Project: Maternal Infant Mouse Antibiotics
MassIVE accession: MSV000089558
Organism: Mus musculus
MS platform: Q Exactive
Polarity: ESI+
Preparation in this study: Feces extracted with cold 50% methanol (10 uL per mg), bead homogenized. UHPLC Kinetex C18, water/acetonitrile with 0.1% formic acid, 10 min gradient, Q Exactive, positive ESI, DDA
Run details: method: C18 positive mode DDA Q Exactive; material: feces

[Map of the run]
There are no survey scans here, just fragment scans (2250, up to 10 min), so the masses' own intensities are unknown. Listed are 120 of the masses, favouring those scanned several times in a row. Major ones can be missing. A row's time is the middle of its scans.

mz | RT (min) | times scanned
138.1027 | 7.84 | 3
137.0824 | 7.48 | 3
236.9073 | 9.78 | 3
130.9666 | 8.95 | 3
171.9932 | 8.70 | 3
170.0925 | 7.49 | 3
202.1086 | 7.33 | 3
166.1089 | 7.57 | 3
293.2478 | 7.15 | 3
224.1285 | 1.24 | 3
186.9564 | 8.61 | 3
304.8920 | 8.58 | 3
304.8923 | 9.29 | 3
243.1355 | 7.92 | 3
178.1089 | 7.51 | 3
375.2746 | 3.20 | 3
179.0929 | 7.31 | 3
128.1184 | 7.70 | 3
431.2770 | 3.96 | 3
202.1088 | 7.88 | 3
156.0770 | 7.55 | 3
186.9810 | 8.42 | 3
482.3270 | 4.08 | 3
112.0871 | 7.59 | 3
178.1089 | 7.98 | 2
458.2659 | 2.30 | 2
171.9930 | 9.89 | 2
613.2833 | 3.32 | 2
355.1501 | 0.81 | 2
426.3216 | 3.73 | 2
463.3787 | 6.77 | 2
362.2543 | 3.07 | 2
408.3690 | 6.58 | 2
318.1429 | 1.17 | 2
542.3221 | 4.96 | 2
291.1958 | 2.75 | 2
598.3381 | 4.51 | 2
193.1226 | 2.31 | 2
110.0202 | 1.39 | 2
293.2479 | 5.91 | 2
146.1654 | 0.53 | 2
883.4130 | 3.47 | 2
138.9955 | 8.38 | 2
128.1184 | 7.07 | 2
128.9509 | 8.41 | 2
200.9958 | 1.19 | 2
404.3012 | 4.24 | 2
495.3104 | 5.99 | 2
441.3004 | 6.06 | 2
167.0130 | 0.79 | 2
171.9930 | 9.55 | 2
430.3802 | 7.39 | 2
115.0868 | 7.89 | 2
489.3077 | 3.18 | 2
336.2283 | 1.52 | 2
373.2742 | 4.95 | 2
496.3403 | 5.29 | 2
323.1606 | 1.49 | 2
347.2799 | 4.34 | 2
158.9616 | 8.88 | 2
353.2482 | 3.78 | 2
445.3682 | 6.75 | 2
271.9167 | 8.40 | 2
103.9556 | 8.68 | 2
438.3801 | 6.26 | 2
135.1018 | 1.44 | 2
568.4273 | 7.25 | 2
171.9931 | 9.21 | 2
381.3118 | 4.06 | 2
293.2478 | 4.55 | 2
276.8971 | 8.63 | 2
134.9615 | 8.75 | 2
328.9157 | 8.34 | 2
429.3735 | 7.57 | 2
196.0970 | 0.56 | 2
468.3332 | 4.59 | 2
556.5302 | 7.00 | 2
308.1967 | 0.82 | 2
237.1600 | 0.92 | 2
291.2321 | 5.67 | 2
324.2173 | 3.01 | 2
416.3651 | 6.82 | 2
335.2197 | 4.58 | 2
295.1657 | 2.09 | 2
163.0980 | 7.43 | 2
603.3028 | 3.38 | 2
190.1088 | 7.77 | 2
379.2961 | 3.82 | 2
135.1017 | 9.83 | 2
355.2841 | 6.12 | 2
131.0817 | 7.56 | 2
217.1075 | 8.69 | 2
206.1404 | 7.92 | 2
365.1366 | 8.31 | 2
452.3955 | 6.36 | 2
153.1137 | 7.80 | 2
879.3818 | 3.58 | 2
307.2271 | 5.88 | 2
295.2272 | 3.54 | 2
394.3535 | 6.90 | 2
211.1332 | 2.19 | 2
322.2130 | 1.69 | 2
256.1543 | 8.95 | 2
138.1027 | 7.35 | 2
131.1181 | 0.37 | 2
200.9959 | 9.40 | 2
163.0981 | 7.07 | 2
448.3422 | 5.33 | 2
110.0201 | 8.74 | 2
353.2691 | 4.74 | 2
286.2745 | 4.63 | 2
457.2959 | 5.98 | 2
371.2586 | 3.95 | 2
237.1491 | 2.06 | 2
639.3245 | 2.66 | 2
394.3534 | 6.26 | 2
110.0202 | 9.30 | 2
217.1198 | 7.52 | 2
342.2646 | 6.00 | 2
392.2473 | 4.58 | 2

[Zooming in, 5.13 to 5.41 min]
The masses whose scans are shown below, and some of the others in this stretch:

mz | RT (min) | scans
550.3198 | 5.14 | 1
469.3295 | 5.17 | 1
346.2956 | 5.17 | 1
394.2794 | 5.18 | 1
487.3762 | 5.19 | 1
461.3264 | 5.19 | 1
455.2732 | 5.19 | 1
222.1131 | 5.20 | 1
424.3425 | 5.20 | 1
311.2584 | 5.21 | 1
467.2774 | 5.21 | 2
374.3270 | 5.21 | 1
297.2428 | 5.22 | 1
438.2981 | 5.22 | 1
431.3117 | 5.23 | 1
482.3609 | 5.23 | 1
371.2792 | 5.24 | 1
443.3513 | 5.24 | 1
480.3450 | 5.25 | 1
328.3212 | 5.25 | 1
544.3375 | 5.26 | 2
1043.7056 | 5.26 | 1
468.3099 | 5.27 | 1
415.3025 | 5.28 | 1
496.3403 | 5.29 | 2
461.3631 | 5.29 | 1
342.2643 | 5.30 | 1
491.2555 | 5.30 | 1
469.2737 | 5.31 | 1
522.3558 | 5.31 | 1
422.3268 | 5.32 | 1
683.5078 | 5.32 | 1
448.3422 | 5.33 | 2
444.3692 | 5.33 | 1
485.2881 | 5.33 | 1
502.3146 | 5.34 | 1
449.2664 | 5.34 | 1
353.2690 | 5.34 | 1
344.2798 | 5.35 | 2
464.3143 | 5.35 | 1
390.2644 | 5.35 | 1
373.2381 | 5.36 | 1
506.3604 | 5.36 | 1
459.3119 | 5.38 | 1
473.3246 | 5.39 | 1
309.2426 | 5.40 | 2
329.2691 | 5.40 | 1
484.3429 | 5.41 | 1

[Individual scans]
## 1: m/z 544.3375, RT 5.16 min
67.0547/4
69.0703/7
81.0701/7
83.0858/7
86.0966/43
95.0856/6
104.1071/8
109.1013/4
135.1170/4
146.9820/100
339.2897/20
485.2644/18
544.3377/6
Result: Lipid LPC 18:1 (C26H52NO7P, [M+Na]+); chains and positions are not fixed.
Peak assignments:
544.3377 C26H52NNaO7P+ precursor
485.2644 C23H43NaO7P+ (C3H9N lost)
339.2897 C21H39O3+
146.9820 C2H5NaO4P+
135.1170 C10H15+
109.1013 C8H13+
104.1071 C5H14NO+
95.0856 C7H11+
86.0966 C5H12N+
83.0858 C6H11+
81.0701 C6H9+
69.0703 C5H9+
67.0547 C5H7+

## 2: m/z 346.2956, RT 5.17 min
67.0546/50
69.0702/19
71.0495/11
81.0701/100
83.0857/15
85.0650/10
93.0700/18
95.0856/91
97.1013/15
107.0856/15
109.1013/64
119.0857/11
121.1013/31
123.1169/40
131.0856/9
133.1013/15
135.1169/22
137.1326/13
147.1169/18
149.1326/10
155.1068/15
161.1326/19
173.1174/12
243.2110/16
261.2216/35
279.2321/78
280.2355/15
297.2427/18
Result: Ion C19H40NO4+, likely [M+NH4]+ of C19H36O4; structure open.
Peak assignments:
297.2427 C18H33O3+
279.2321 C18H31O2+
261.2216 C18H29O+
243.2110 C18H27+
173.1174 C9H17O3+ (C10H23NO lost)
161.1326 C12H17+
155.1068 C9H15O2+
149.1326 C11H17+
147.1169 C11H15+
137.1326 C10H17+
135.1169 C10H15+
133.1013 C10H13+
131.0856 C10H11+
123.1169 C9H15+
119.0857 C9H11+
109.1013 C8H13+
107.0856 C8H11+
97.1013 C7H13+
95.0856 C7H11+
93.0700 C7H9+
85.0650 C5H9O+
83.0857 C6H11+
81.0701 C6H9+
71.0495 C4H7O+
69.0702 C5H9+
67.0546 C5H7+

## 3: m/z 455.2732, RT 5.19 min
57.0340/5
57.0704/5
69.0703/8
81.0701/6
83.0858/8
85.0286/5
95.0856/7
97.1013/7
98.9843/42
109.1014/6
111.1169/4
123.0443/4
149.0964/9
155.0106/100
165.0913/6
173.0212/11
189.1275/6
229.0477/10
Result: Low-mass fragments fit 165.0913 C10H13O2+, 149.0964 C10H13O+, 109.1014 C8H13+, 97.1013 C7H13+, 95.0856 C7H11+, 85.0286 C4H5O2+, 83.0858 C6H11+, 81.0701 C6H9+, 69.0703 C5H9+, 57.0340 C3H5O+. No formula scored well. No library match.

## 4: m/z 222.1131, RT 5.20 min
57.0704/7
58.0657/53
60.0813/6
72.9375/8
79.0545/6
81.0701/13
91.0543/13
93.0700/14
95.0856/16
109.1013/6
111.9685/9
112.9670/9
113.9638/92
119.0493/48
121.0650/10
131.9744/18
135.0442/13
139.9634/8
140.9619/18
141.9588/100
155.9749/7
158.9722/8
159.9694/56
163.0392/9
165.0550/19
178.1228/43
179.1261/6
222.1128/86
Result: Best ion formula, uncertain: C12H16NO3+.

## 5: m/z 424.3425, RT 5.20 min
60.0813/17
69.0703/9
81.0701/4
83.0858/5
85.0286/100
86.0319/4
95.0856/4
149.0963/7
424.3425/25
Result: Ion formula C25H46NO4+; adduct and structure open. Class: Fatty Acyls.
Peak assignments:
424.3425 C25H46NO4+ precursor
149.0963 C10H13O+
95.0856 C7H11+
85.0286 C4H5O2+
83.0858 C6H11+
81.0701 C6H9+
69.0703 C5H9+
60.0813 C3H10N+

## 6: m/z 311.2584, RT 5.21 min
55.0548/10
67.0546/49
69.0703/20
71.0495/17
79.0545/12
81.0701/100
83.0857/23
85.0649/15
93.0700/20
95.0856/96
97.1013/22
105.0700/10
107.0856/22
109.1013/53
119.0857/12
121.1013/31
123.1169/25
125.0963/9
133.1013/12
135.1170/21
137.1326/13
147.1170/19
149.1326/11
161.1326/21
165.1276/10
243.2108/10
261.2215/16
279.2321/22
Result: Elutes with scan 2, and together they fit one molecule, C19H36O4, as [M+NH4]+ there and [M+H-H2O]+ here. The ion is then C19H35O3+.
Peak assignments:
279.2321 C18H31O2+ (CH4O lost)
261.2215 C18H29O+
243.2108 C18H27+
165.1276 C11H17O+ (C8H18O2 lost)
161.1326 C12H17+
149.1326 C11H17+ (C8H18O3 lost)
147.1170 C11H15+
137.1326 C10H17+ (C9H18O3 lost)
135.1170 C10H15+ (C9H20O3 lost)
133.1013 C10H13+
125.0963 C8H13O+ (C11H22O2 lost)
123.1169 C9H15+ (C10H20O3 lost)
119.0857 C9H11+
109.1013 C8H13+
107.0856 C8H11+
105.0700 C8H9+
97.1013 C7H13+
95.0856 C7H11+
93.0700 C7H9+
85.0649 C5H9O+
83.0857 C6H11+
81.0701 C6H9+
79.0545 C6H7+
71.0495 C4H7O+
69.0703 C5H9+
67.0546 C5H7+
55.0548 C4H7+

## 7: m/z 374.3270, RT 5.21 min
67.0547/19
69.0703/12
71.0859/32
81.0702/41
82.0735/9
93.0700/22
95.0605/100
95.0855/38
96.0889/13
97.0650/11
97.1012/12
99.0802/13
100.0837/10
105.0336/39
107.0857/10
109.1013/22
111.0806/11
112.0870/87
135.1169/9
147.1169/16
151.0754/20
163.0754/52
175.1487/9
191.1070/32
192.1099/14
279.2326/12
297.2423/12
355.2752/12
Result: Ion formula C21H44NO4+; adduct and structure open. A better scan would help confirm this.

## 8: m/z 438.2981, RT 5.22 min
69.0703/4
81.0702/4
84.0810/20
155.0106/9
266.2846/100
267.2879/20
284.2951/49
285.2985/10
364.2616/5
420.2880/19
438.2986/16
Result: C21H44NO6P, seen as [M+H]+: LPE O-16:1. (ether lysophosphatidylethanolamine).
Peak assignments:
438.2986 C21H45NO6P+ precursor
420.2880 C21H43NO5P+ (H2O lost)
364.2616 C18H39NO4P+ (C3H6O2 lost)
284.2951 C18H38NO+ (C3H7O5P lost)
266.2846 C18H36N+ (C3H9O6P lost)
155.0106 C3H8O5P+
84.0810 C5H10N+
81.0702 C6H9+

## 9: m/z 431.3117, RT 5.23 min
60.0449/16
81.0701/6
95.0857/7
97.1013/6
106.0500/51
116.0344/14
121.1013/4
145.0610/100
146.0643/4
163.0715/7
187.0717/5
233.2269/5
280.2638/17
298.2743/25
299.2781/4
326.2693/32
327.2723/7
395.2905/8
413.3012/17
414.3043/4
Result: Ion C22H43N2O6+, likely [M+H]+ of C22H42N2O6; structure open. Class: Carboxylic acids and derivatives.
Peak assignments:
413.3012 C22H41N2O5+ (H2O lost)
395.2905 C22H39N2O4+ (2 H2O lost)
326.2693 C19H36NO3+ (C3H7NO3 lost)
298.2743 C18H36NO2+ (C4H7NO4 lost)
280.2638 C18H34NO+ (C4H9NO5 lost)
233.2269 C17H29+ (C5H14N2O6 lost)
187.0717 C7H11N2O4+
163.0715 C5H11N2O4+
145.0610 C5H9N2O3+
116.0344 C4H6NO3+
106.0500 C3H8NO3+
97.1013 C7H13+
95.0857 C7H11+
81.0701 C6H9+
60.0449 C2H6NO+

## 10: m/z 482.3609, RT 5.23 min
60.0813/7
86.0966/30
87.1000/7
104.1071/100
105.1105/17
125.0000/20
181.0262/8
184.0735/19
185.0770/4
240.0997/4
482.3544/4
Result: [M+H]+ of LPC O-16:0, C24H52NO6P; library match, given at the level the spectrum supports. Belongs to ether lysophosphatidylcholine.
Peak assignments:
184.0735 C5H15NO4P+
125.0000 C2H6O4P+
104.1071 C5H14NO+
86.0966 C5H12N+
60.0813 C3H10N+

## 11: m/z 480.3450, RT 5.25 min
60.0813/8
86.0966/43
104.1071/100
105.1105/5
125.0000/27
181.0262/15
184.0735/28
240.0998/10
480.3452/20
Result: Ion formula C24H51NO6P+; adduct and structure open. Class: Glycerophospholipids.
Peak assignments:
480.3452 C24H51NO6P+ precursor
240.0998 C8H19NO5P+
184.0735 C5H15NO4P+
181.0262 C5H10O5P+
125.0000 C2H6O4P+
104.1071 C5H14NO+
86.0966 C5H12N+
60.0813 C3H10N+

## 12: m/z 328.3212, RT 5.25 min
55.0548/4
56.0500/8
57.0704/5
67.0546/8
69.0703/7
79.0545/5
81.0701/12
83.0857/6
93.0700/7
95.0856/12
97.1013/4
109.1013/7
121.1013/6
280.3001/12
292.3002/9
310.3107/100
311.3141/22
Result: Level 3: related to SPB 17:1;O2, with +C3H6 (+42.0470 Da). Formula C20H41NO2, [M+H]+. Suggests C3H6 more (longer chain). The link is tentative.
Peak assignments:
310.3107 C20H40NO+ (H2O lost)
292.3002 C20H38N+ (2 H2O lost)
280.3001 C19H38N+ (CH4O2 lost)
109.1013 C8H13+
97.1013 C7H13+
95.0856 C7H11+
93.0700 C7H9+
83.0857 C6H11+
81.0701 C6H9+
79.0545 C6H7+
69.0703 C5H9+
67.0546 C5H7+
57.0704 C4H9+
56.0500 C3H6N+
55.0548 C4H7+

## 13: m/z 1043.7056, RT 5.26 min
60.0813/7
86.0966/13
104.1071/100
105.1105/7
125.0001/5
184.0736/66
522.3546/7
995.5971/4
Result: Elutes with scan 1, and the two masses fit one molecule, C26H52NO7P, as [M+Na]+ there and [2M+H]+ here. So this ion is probably C52H105N2O14P2+.
Peak assignments:
184.0736 C5H15NO4P+
125.0001 C2H6O4P+
104.1071 C5H14NO+
86.0966 C5H12N+
60.0813 C3H10N+

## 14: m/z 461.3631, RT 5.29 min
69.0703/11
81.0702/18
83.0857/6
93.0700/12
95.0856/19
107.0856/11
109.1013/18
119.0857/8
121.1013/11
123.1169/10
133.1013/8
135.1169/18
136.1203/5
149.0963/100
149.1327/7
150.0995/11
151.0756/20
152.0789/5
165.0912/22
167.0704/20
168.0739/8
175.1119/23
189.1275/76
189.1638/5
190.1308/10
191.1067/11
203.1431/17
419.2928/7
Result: Best ion formula, uncertain: C29H49O4+.
Peak assignments:
203.1431 C14H19O+
191.1067 C12H15O2+
189.1638 C14H21+
189.1275 C13H17O+
175.1119 C12H15O+
167.0704 C9H11O3+
165.0912 C10H13O2+
151.0756 C9H11O2+
149.1327 C11H17+
149.0963 C10H13O+
135.1169 C10H15+
133.1013 C10H13+
123.1169 C9H15+
119.0857 C9H11+
109.1013 C8H13+
107.0856 C8H11+
95.0856 C7H11+
93.0700 C7H9+
83.0857 C6H11+
81.0702 C6H9+
69.0703 C5H9+

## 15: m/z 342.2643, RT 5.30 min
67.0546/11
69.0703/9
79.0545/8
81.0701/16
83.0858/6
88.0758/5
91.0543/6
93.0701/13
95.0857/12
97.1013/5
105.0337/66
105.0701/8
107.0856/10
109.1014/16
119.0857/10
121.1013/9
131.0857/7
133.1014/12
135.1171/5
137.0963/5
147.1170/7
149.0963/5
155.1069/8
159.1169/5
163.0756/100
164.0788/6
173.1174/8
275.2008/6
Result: Ion formula C19H36NO4+; adduct and structure open.
Peak assignments:
275.2008 C18H27O2+
173.1174 C9H17O3+ (C10H19NO lost)
163.0756 C10H11O2+
159.1169 C12H15+
155.1069 C9H15O2+ (C10H21NO2 lost)
149.0963 C10H13O+
147.1170 C11H15+
137.0963 C9H13O+
135.1171 C10H15+
133.1014 C10H13+
131.0857 C10H11+
119.0857 C9H11+
109.1014 C8H13+
107.0856 C8H11+
105.0701 C8H9+
105.0337 C7H5O+
97.1013 C7H13+
95.0857 C7H11+
93.0701 C7H9+
91.0543 C7H7+
83.0858 C6H11+
81.0701 C6H9+
79.0545 C6H7+
69.0703 C5H9+
67.0546 C5H7+

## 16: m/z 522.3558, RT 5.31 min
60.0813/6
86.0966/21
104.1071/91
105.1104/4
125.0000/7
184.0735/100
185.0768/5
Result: Elutes with scan 1, and together they fit one molecule, C26H52NO7P, as [M+Na]+ there and [M+H]+ here. Fragments are those of a lysophosphatidylcholine. Mass fits LPC 18:1, C26H52NO7P, as [M+H]+.
Peak assignments:
184.0735 C5H15NO4P+
125.0000 C2H6O4P+
104.1071 C5H14NO+
86.0966 C5H12N+
60.0813 C3H10N+

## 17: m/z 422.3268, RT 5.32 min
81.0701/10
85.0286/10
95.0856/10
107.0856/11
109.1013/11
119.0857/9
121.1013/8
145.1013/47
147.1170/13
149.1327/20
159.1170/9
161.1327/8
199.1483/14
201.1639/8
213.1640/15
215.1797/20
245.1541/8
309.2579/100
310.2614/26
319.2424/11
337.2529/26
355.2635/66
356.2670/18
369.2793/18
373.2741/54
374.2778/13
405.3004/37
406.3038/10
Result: Ion formula C25H44NO4+; adduct and structure open. Class: Steroids and steroid derivatives.
Peak assignments:
405.3004 C25H41O4+ (NH3 lost)
373.2741 C24H37O3+
369.2793 C25H37O2+ (2 H2O + NH3 lost)
355.2635 C24H35O2+
337.2529 C24H33O+
319.2424 C24H31+
309.2579 C23H33+
215.1797 C16H23+
213.1640 C16H21+
201.1639 C15H21+
199.1483 C15H19+
161.1327 C12H17+
159.1170 C12H15+
149.1327 C11H17+
147.1170 C11H15+
145.1013 C11H13+
119.0857 C9H11+
109.1013 C8H13+
107.0856 C8H11+
95.0856 C7H11+
85.0286 C4H5O2+
81.0701 C6H9+

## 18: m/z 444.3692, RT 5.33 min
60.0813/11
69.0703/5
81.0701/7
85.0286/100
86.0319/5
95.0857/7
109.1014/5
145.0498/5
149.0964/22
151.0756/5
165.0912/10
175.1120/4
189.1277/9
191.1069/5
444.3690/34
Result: acylcarnitine; CAR 18:0;O; C25H49NO5; [M+H]+.
Peak assignments:
444.3690 C25H50NO5+ precursor
191.1069 C12H15O2+
189.1277 C13H17O+
175.1120 C12H15O+
165.0912 C10H13O2+
151.0756 C9H11O2+
149.0964 C10H13O+
145.0498 C6H9O4+
109.1014 C8H13+
95.0857 C7H11+
85.0286 C4H5O2+
81.0701 C6H9+
69.0703 C5H9+
60.0813 C3H10N+

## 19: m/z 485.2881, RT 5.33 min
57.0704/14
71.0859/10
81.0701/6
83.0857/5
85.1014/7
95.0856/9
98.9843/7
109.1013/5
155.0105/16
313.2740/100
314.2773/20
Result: C22H45O9P, [M+H]+: LPG 16:0 or an isomer (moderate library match). (lysophosphatidylglycerol).
Peak assignments:
313.2740 C19H37O3+ (C3H9O6P lost)
155.0105 C3H8O5P+
109.1013 C8H13+

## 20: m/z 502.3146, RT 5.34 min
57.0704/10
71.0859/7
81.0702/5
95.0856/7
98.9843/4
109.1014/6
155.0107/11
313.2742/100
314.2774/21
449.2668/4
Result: Comes out with scan 19, and the two masses fit one molecule, C22H45O9P, as [M+H]+ there and [M+NH4]+ here. Probably LPG 16:0, C22H45O9P, as [M+NH4]+.
Peak assignments:
449.2668 C22H42O7P+ (2 H2O + NH3 lost)
313.2742 C19H37O3+
155.0107 C3H8O5P+
109.1014 C8H13+
98.9843 H4O4P+
95.0856 C7H11+
81.0702 C6H9+
71.0859 C5H11+
57.0704 C4H9+

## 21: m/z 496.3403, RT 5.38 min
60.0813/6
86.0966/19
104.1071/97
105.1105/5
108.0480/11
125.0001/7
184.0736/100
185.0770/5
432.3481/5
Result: Lipid: LPC 16:0 (C24H50NO7P, [M+H]+).
Peak assignments:
184.0736 C5H15NO4P+
125.0001 C2H6O4P+
104.1071 C5H14NO+
86.0966 C5H12N+
60.0813 C3H10N+

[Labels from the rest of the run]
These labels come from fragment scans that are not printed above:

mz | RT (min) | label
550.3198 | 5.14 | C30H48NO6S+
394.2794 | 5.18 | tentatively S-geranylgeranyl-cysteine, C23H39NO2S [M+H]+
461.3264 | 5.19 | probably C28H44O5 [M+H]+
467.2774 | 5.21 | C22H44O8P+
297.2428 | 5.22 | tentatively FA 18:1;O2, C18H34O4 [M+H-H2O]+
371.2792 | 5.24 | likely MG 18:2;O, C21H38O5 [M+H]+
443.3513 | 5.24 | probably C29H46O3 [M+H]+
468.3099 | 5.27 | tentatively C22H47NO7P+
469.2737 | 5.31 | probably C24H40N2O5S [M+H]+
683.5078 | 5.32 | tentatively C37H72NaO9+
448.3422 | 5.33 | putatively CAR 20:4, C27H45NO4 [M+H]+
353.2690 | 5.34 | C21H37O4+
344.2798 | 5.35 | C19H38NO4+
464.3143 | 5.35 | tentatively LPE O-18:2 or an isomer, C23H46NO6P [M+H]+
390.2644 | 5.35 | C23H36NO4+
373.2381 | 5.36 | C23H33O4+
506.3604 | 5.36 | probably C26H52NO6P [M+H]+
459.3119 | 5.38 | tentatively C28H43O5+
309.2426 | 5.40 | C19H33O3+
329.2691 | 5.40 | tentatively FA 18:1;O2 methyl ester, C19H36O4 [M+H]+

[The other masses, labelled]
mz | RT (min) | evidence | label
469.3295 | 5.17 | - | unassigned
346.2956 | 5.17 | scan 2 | probably C19H36O4 [M+NH4]+
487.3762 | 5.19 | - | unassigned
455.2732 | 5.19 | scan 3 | unassigned
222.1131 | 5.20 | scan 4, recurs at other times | tentatively C12H16NO3+ (perhaps background, or a peak's tail)
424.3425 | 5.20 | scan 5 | C25H46NO4+
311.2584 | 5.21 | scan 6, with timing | probably [M+H-H2O]+ of the molecule that gives 346.2956 (C19H36O4)
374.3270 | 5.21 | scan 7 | probably C21H44NO4+
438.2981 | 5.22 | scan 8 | putatively LPE O-16:1, C21H44NO6P [M+H]+
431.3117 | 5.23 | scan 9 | probably C22H42N2O6 [M+H]+
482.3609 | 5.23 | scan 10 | putatively LPC O-16:0, C24H52NO6P [M+H]+
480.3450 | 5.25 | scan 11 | C24H51NO6P+
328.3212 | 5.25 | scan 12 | probably C20H41NO2 [M+H]+
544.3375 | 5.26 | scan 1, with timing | probably [M+Na]+ of the molecule that gives 522.3558 (LPC 18:1)
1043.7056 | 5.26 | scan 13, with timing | probably [2M+H]+ of the molecule that gives 522.3558 (LPC 18:1)
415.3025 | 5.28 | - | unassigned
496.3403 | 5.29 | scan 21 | LPC 16:0, C24H50NO7P [M+H]+
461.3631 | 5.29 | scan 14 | tentatively C29H49O4+
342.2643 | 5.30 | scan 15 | C19H36NO4+
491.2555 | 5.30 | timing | probably [M+Na]+ of the molecule that gives 469.2737 (C24H40N2O5S)
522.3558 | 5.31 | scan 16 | LPC 18:1, C26H52NO7P [M+H]+
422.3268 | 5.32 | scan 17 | C25H44NO4+
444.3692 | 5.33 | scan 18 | CAR 18:0;O, C25H49NO5 [M+H]+
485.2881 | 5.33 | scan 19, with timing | probably [M+H]+ of the molecule that gives 502.3146 (likely LPG 16:0)
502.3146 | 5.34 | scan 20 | likely LPG 16:0, C22H45O9P [M+NH4]+
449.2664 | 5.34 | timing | probably [M+H-2H2O]+ of the molecule that gives 502.3146 (likely LPG 16:0)
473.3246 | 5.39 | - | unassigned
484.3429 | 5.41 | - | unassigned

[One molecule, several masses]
- At 5.17 min, 2 masses probably come from one molecule, C19H36O4: 346.2956 [M+NH4]+ and 311.2584 [M+H-H2O]+.
- At 5.31 min, 2 masses probably come from one molecule, C24H40N2O5S: 469.2737 [M+H]+ and 491.2555 [M+Na]+.
- At 5.31 min, 3 masses probably come from one molecule, LPC 18:1 (C26H52NO7P): 522.3558 [M+H]+, 544.3375 [M+Na]+ and 1043.7056 [2M+H]+.
- At 5.34 min, 3 masses probably come from one molecule, likely LPG 16:0 (C22H45O9P): 502.3146 [M+NH4]+, 485.2881 [M+H]+ and 449.2664 [M+H-2H2O]+.